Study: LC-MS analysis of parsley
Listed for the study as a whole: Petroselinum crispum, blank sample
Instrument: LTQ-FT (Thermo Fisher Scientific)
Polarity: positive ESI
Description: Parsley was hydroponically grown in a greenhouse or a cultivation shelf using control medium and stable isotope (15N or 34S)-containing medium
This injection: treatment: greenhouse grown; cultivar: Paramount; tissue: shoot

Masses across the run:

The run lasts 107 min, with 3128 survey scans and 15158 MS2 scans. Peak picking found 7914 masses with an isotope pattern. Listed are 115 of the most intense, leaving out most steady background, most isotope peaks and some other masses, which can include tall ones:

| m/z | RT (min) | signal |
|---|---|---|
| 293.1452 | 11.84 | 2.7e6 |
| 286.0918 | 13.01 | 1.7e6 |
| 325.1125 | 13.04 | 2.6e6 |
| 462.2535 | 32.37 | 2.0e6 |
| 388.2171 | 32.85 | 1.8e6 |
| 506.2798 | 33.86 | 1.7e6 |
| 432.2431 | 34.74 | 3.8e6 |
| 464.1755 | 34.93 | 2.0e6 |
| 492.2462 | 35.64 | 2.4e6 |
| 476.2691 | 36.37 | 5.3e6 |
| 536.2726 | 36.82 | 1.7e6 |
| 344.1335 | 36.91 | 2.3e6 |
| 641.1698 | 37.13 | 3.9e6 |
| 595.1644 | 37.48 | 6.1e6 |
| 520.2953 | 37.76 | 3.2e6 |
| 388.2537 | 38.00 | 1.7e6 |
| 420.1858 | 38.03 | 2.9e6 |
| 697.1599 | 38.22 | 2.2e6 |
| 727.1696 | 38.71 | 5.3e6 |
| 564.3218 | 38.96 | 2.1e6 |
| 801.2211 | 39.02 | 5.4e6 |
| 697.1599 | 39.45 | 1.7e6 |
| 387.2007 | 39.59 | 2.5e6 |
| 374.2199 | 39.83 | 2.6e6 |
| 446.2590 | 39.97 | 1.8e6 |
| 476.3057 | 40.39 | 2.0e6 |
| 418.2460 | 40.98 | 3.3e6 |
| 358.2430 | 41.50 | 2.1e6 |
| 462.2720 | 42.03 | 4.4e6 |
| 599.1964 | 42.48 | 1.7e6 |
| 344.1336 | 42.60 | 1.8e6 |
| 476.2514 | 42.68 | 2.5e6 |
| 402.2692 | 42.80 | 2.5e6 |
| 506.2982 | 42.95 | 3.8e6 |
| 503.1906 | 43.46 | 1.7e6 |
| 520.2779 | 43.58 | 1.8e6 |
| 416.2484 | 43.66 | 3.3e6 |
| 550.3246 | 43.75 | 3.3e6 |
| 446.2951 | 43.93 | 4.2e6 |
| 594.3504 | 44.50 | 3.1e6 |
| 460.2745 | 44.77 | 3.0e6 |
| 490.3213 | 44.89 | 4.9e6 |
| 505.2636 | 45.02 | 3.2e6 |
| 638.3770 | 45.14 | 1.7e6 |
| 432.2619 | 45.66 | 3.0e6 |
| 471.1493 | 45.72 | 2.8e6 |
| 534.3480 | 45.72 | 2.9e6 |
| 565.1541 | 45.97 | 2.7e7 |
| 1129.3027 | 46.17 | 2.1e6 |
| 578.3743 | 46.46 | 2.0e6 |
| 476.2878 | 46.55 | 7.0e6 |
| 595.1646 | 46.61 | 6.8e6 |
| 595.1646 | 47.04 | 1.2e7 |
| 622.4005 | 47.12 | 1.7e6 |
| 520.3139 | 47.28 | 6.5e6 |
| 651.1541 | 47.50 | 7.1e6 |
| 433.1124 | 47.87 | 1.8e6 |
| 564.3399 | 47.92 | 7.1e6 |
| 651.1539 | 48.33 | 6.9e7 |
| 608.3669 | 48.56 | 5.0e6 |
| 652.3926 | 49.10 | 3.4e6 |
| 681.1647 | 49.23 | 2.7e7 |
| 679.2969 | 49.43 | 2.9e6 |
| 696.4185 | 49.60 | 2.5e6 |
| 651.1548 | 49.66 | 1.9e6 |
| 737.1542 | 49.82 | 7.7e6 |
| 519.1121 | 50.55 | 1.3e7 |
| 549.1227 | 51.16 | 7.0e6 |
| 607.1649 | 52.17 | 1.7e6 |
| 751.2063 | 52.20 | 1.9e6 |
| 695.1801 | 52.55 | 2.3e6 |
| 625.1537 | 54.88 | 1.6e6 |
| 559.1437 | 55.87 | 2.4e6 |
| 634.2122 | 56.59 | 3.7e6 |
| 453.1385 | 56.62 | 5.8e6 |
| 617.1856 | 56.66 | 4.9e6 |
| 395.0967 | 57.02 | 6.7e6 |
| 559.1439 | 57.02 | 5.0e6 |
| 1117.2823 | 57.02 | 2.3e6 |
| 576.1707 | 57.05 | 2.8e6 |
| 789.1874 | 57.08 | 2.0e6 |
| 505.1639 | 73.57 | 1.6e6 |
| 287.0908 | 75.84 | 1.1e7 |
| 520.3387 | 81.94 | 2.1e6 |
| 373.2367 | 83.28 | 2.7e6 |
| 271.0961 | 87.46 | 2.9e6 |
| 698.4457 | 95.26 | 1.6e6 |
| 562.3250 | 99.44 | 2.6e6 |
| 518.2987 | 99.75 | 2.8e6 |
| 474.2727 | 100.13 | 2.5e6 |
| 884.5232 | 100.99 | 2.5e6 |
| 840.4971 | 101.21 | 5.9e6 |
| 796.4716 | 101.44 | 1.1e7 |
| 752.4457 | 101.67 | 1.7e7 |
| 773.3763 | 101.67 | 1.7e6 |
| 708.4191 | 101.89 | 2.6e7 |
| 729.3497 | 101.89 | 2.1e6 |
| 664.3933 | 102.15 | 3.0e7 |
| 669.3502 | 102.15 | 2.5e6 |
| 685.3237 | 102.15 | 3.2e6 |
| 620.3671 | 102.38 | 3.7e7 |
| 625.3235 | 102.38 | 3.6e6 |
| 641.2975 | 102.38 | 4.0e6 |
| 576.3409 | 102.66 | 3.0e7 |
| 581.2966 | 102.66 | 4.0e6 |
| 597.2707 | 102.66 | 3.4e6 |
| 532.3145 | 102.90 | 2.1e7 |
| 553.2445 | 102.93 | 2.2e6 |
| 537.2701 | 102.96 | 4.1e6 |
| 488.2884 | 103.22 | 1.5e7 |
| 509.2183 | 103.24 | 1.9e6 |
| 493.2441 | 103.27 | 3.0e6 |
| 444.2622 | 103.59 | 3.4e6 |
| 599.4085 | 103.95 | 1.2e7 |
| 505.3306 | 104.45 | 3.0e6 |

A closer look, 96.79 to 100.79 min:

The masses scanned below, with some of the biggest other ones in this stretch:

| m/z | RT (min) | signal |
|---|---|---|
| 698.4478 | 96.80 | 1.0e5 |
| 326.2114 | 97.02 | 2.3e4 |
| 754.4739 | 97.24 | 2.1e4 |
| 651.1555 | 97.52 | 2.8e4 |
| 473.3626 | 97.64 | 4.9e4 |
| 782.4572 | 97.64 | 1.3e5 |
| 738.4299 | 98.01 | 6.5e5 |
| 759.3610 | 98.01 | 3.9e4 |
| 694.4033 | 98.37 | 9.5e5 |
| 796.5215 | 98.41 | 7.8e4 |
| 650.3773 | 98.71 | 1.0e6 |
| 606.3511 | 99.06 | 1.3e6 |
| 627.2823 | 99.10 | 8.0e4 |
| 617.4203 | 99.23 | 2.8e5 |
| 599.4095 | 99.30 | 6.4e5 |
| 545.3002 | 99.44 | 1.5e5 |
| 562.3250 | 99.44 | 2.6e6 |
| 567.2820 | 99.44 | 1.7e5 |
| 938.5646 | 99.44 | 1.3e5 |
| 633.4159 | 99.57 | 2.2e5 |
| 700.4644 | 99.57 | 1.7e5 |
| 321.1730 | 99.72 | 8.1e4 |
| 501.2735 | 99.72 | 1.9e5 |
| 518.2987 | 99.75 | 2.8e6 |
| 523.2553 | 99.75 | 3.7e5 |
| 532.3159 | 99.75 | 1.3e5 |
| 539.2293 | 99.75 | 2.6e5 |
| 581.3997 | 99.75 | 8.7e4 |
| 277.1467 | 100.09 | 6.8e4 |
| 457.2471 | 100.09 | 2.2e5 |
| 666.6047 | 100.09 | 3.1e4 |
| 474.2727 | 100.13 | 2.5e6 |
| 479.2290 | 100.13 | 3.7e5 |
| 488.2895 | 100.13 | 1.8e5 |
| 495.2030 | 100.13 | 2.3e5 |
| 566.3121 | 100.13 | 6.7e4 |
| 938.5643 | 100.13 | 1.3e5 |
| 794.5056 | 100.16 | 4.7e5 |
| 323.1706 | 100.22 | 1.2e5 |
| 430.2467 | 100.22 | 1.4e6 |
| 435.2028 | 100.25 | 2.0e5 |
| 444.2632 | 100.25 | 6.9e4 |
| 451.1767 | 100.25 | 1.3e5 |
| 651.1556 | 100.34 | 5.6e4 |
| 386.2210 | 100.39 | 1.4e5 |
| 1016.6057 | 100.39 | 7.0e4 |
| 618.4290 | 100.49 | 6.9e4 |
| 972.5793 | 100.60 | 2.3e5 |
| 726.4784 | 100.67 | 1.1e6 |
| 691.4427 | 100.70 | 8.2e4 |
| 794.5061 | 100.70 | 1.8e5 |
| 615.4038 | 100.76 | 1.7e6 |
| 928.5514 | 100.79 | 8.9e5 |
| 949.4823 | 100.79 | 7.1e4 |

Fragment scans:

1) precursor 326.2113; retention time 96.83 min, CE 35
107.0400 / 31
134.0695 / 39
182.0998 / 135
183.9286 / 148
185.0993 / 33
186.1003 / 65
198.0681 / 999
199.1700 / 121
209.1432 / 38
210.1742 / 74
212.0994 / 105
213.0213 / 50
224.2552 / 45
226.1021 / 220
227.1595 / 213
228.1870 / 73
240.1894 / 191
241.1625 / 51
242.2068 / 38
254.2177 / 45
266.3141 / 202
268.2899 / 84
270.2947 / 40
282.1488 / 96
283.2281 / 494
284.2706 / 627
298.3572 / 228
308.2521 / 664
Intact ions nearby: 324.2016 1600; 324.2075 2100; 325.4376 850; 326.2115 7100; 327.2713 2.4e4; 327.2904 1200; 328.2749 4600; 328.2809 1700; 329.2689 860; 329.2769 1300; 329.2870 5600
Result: Tentative composition C21H28NO2+. Some main peaks are unassigned, so the spectrum may be mixed.

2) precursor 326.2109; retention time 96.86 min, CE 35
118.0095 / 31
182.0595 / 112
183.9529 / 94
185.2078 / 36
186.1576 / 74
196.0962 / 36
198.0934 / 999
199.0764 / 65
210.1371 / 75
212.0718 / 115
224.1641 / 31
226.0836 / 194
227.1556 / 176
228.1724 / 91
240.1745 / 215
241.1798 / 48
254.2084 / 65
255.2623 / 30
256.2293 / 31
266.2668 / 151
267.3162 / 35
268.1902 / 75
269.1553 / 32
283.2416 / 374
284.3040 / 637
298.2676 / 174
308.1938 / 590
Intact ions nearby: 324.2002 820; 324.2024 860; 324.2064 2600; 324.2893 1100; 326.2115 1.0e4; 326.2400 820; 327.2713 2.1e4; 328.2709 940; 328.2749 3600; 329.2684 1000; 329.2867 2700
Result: Tentative composition C21H28NO2+. A better scan would help confirm this. Some main peaks are unassigned, so the spectrum may be mixed.

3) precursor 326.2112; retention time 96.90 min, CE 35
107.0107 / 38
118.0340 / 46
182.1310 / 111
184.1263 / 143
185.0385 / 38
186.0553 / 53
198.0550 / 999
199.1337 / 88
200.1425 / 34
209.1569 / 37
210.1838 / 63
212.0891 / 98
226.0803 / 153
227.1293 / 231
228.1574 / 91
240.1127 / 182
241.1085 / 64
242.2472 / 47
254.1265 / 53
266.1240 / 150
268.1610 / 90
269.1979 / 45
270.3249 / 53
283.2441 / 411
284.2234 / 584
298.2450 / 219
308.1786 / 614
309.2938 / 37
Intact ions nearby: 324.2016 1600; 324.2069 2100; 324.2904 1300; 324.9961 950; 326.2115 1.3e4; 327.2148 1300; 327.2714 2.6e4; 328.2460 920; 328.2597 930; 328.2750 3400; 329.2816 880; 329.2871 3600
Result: Tentative composition C21H28NO2+. A better scan would help confirm this.

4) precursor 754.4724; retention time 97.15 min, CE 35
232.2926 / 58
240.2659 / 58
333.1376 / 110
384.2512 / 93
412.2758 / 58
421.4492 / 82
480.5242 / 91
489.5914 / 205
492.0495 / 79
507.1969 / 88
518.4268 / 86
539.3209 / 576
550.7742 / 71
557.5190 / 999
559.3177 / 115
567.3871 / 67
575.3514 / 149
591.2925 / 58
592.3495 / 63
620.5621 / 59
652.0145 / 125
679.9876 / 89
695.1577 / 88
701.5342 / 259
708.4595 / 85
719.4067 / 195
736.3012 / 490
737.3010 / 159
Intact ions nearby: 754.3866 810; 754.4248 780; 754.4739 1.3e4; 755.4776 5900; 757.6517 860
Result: Tentative composition C40H68NO12+. Some main peaks are unassigned, so the spectrum may be mixed.

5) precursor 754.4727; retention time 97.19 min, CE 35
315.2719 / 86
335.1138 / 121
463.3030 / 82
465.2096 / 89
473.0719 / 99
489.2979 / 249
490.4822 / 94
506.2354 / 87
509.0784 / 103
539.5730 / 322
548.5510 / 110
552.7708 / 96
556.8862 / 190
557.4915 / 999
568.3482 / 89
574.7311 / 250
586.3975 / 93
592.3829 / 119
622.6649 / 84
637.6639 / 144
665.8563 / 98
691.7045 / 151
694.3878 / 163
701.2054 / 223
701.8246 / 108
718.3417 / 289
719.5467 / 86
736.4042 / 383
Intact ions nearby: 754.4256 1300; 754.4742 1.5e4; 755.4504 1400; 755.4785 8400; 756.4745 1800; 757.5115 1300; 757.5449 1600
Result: Tentative composition C40H68NO12+. Some main peaks are unassigned, so the spectrum may be mixed.

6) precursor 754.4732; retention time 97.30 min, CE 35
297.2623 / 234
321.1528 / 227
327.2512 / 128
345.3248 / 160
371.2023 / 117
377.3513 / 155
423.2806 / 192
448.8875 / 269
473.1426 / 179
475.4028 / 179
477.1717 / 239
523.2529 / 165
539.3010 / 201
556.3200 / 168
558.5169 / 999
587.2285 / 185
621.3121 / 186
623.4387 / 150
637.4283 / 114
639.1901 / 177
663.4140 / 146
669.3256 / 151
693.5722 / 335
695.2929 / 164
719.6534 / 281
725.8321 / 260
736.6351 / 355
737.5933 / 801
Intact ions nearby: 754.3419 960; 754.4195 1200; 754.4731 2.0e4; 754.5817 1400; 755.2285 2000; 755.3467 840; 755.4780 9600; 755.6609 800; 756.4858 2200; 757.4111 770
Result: Tentative composition C40H68NO12+. Some main peaks are unassigned, so the spectrum may be mixed.

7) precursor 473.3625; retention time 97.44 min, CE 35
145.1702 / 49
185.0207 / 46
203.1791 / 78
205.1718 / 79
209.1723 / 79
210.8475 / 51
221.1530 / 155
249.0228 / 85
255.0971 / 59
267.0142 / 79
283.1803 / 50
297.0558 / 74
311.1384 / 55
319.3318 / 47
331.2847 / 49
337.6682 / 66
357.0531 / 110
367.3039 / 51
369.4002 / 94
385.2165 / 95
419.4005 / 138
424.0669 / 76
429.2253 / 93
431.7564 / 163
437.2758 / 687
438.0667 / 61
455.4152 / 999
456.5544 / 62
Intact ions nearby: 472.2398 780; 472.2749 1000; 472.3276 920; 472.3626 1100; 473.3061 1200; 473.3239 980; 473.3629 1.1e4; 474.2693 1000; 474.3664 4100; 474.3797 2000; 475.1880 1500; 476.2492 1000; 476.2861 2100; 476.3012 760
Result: Tentative composition C30H49O4+. Some main peaks are unassigned, so the spectrum may be mixed.

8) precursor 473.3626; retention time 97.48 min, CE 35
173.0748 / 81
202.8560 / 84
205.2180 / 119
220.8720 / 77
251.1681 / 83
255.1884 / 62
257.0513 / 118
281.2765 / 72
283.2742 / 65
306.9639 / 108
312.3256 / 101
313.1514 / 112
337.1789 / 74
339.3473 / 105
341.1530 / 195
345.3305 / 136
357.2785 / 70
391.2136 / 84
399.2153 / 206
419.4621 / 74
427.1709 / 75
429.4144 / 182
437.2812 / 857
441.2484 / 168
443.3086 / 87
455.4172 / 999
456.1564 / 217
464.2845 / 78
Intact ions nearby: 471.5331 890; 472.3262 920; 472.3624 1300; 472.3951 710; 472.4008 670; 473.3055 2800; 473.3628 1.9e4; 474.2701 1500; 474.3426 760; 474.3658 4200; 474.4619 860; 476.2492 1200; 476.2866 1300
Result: Tentative composition C30H49O4+. A better scan would help confirm this. Some main peaks are unassigned, so the spectrum may be mixed.

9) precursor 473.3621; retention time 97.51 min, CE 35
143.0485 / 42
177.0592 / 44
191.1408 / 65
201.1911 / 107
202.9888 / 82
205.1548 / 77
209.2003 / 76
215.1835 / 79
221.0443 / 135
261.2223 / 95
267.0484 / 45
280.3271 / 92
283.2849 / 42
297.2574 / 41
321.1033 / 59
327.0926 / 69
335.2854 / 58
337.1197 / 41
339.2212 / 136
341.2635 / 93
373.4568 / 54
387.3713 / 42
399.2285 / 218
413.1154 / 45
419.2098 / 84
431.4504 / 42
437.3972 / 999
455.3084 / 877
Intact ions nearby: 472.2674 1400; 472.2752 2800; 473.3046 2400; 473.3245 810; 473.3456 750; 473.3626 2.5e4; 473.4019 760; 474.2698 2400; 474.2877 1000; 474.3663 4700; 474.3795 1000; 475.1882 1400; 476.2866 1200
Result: Tentative composition C30H49O4+. Some main peaks are unassigned, so the spectrum may be mixed.

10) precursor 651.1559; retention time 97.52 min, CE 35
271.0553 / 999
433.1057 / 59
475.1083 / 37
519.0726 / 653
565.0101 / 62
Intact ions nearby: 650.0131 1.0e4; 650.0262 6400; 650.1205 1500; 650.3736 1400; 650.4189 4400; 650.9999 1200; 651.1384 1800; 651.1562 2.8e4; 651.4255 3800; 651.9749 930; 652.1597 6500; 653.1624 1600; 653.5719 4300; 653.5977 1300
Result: Tentative composition C29H31O17+. (p = 0.55).
Possible structures (probability): Malonylapiin, O=C(O)CC(=O)OCC1OC(Oc2cc(O)c3c(=O)cc(-c4ccc(O)cc4)oc3c2)C(OC2OCC(O)(CO)C2O)C(O)C1O as [M+H]+ 16%; Apigenin 7-O-(6''-malonyl-apiosyl-glucoside), O=C(O)CC(=O)OCC1OC(OCC2OC(Oc3cc(O)c4c(=O)cc(-c5ccc(O)cc5)oc4c3)C(O)C(O)C2O)C(O)C1O as [M+H]+ 5%; O=C(O)CC(=O)OCC1OC(Oc2cc3c(O)cc(O)cc3[o+]c2-c2ccc(O)cc2)C(OC2OCC(O)C(O)C2O)C(O)C1O as [M]+ 5%; something else 74%

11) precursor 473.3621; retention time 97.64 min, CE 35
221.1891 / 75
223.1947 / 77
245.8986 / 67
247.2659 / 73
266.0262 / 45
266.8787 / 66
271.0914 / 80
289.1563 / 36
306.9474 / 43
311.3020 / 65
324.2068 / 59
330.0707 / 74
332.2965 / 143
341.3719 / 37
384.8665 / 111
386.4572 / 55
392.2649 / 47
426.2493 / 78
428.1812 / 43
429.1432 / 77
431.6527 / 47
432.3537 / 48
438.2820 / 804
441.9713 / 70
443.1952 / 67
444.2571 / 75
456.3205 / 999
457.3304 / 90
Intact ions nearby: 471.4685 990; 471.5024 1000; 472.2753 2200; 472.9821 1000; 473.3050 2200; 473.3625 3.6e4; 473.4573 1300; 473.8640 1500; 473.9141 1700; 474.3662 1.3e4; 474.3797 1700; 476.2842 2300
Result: Tentative composition C30H49O4+. Some main peaks are unassigned, so the spectrum may be mixed.

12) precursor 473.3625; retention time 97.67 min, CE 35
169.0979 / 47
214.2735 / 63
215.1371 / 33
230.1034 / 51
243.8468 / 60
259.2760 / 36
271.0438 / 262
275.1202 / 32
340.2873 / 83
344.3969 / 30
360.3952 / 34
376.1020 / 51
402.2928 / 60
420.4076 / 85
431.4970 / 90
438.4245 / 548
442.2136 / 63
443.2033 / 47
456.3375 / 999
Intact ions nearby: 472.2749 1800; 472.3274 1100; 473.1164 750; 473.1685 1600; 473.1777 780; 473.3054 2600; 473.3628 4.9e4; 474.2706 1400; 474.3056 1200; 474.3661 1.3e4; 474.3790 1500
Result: Tentative composition C30H49O4+. A better scan would help confirm this.

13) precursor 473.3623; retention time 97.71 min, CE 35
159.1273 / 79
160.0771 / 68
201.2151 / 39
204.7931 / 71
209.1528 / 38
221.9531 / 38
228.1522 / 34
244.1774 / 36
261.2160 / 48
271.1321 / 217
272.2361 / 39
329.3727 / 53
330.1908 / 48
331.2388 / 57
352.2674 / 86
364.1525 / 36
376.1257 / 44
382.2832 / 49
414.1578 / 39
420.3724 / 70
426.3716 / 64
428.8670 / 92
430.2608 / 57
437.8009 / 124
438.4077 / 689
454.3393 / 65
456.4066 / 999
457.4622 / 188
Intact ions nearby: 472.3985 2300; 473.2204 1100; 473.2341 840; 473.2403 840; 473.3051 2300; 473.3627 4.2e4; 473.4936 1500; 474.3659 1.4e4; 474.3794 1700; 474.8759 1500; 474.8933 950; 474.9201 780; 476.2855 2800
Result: Tentative composition C30H49O4+. Some main peaks are unassigned, so the spectrum may be mixed.

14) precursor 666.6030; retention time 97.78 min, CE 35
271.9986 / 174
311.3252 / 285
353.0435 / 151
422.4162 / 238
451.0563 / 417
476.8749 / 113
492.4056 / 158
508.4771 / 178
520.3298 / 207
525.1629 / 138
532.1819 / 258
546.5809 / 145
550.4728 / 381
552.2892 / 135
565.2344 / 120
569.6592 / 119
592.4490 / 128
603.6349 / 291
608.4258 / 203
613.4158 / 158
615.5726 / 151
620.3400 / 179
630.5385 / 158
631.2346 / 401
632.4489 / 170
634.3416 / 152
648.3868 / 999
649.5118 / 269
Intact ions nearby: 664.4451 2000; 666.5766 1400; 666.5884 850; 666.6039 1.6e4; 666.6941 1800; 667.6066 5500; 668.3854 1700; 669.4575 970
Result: Tentative composition C41H80NO5+. A better scan would help confirm this. Some main peaks are unassigned, so the spectrum may be mixed.

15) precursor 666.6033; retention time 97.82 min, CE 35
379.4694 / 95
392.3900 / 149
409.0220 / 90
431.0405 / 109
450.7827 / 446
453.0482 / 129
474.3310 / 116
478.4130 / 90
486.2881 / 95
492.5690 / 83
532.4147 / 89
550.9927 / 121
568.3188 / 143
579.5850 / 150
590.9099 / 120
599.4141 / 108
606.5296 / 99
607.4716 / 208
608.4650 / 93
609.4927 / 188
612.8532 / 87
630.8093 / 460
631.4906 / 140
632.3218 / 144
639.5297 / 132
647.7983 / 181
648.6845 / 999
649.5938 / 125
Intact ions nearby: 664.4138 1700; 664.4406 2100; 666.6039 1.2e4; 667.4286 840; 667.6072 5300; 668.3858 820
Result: Tentative composition C41H80NO5+. A better scan would help confirm this. Some main peaks are unassigned, so the spectrum may be mixed.

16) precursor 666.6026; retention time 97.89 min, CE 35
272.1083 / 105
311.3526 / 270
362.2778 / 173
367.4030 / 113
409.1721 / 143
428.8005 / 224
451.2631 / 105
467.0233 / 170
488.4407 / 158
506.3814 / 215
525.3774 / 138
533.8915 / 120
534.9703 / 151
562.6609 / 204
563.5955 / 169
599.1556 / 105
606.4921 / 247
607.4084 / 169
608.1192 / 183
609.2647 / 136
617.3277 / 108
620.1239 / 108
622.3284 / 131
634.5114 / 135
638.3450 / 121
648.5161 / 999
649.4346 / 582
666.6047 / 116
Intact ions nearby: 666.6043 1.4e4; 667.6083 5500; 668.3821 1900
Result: Tentative composition C41H80NO5+. A better scan would help confirm this. Some main peaks are unassigned, so the spectrum may be mixed.

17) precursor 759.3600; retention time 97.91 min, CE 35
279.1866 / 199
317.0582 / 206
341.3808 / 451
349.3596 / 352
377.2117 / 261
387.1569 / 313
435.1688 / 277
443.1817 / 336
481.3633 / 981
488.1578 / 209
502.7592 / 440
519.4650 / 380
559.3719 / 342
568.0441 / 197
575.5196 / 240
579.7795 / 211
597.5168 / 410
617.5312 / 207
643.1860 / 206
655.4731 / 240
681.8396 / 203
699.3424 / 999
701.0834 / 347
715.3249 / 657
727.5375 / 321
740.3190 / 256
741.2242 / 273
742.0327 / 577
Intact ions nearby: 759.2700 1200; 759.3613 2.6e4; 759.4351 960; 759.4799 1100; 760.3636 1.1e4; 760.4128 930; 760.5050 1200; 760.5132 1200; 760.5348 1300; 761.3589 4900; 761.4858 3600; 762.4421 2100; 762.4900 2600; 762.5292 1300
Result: Tentative formulas, best first: C42H55N4O5S2+ 0.26.

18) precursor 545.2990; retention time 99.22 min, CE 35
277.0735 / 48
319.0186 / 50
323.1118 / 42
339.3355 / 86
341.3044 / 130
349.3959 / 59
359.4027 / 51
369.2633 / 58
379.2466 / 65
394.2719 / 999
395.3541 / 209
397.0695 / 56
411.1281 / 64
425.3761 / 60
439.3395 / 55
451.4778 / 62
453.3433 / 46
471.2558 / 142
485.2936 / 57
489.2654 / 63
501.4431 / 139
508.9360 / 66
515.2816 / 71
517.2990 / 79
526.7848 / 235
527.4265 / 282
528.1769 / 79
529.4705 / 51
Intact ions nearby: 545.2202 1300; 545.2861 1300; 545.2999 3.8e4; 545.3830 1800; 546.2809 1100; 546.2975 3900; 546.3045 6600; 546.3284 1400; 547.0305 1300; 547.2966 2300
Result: Tentative formulas, best first: C25H47N4O5P2+ 0.28.

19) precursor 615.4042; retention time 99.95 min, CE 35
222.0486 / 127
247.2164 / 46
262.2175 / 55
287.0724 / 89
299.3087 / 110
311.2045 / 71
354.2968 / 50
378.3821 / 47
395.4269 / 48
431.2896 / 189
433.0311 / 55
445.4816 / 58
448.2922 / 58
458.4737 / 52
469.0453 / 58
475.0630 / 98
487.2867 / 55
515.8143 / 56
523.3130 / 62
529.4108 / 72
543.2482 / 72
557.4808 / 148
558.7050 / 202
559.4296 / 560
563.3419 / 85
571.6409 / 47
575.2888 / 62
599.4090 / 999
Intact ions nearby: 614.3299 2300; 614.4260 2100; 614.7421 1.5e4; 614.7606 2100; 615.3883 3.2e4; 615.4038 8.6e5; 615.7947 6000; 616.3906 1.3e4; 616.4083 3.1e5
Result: Tentative formulas, best first: C32H59N2O7S+ 0.15.

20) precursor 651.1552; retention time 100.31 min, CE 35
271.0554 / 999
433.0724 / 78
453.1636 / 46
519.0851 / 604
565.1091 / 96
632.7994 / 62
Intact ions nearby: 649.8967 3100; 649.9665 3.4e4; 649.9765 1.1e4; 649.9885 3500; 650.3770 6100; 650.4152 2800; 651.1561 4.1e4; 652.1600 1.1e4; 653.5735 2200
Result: Tentative formulas, best first: C21H37N2O17P2+ 0.30.

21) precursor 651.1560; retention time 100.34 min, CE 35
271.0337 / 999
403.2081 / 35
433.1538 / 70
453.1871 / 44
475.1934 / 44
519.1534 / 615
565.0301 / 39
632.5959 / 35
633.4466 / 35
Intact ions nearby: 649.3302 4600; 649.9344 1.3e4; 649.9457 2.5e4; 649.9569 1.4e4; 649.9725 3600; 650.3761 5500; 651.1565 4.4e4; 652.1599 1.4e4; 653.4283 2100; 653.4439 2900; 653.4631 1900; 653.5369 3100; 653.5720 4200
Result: Tentative formulas, best first: C21H37N2O17P2+ 0.33.

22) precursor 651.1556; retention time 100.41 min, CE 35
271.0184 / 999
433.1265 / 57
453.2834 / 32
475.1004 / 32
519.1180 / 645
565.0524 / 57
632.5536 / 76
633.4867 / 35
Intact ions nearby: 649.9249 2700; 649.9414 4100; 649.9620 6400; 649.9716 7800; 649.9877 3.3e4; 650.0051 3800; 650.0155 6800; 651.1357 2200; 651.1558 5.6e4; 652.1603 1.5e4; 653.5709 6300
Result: Tentative formulas, best first: C37H26F3N2O4S+ 0.29.

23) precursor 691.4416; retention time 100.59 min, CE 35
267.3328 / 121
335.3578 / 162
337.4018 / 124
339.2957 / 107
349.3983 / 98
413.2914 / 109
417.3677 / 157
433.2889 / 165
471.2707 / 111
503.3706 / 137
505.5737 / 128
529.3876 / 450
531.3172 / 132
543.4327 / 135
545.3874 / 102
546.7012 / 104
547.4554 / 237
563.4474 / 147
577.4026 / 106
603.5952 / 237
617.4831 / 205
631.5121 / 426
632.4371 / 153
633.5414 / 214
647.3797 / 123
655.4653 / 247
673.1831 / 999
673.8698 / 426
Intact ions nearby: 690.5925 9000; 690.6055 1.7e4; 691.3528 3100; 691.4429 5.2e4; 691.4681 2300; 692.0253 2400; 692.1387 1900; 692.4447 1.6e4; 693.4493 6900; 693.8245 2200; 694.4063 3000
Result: Precursor loses HCl to 655.4653, C6H10O5 to 529.3876.

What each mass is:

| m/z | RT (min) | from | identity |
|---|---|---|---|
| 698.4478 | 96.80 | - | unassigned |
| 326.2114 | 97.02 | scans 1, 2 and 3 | tentatively C21H28NO2+ (the spectrum may be mixed) |
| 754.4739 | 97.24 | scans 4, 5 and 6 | tentatively C40H68NO12+ (the spectrum may be mixed) |
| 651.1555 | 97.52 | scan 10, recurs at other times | tentatively C29H31O17+ (perhaps background, or a peak's tail) |
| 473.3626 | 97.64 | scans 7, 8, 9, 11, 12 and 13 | tentatively C30H49O4+ (the spectrum may be mixed) |
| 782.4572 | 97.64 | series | likely a PEG-type polymer or detergent, in a series 44.026 Da apart in neutral mass |
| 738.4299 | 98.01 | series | likely a PEG-type polymer or detergent, in a series 44.026 Da apart in neutral mass |
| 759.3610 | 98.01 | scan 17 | unassigned |
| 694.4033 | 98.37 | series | likely a PEG-type polymer or detergent, in a series 44.026 Da apart in neutral mass |
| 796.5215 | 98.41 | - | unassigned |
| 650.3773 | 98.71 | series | likely a PEG-type polymer or detergent, in a series 44.026 Da apart in neutral mass |
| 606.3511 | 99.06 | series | likely a PEG-type polymer or detergent, in a series 44.026 Da apart in neutral mass |
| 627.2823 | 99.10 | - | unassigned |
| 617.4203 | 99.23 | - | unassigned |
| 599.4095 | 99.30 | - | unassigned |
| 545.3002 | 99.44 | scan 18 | unassigned |
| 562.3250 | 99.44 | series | likely a PEG-type polymer or detergent, in a series 44.026 Da apart in neutral mass |
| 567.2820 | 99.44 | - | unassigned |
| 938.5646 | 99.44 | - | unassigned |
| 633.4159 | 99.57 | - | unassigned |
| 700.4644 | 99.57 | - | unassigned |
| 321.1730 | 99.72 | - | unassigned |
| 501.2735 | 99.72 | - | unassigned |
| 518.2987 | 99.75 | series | likely a PEG-type polymer or detergent, in a series 44.026 Da apart in neutral mass |
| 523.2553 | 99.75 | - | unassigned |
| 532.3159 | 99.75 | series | likely a PEG-type polymer or detergent, in a series 44.026 Da apart in neutral mass |
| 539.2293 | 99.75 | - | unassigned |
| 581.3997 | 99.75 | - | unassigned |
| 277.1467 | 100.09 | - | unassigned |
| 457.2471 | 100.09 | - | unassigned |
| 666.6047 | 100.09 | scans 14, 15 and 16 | tentatively C41H80NO5+ (the spectrum may be mixed) |
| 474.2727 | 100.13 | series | likely a PEG-type polymer or detergent, in a series 44.026 Da apart in neutral mass |
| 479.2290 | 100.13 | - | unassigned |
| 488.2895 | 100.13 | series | likely a PEG-type polymer or detergent, in a series 44.026 Da apart in neutral mass |
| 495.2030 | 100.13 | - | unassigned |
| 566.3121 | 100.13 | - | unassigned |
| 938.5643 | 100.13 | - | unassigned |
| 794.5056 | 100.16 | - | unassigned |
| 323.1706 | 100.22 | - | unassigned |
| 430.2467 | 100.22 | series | likely a PEG-type polymer or detergent, in a series 44.026 Da apart in neutral mass |
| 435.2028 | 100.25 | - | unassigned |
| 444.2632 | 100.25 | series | likely a PEG-type polymer or detergent, in a series 44.026 Da apart in neutral mass |
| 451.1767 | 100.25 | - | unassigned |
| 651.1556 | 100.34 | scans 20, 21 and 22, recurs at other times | unassigned (perhaps background, or a peak's tail) |
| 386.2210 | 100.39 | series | likely a PEG-type polymer or detergent, in a series 44.026 Da apart in neutral mass |
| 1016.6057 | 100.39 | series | likely a PEG-type polymer or detergent, in a series 44.026 Da apart in neutral mass |
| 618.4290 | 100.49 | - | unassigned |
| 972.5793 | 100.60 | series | likely a PEG-type polymer or detergent, in a series 44.026 Da apart in neutral mass |
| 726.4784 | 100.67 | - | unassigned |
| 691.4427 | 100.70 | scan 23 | unassigned |
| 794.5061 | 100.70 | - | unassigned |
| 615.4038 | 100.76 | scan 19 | unassigned |
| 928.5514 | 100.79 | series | likely a PEG-type polymer or detergent, in a series 44.026 Da apart in neutral mass |
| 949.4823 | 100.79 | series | likely a PEG-type polymer or detergent, in a series 44.026 Da apart in neutral mass |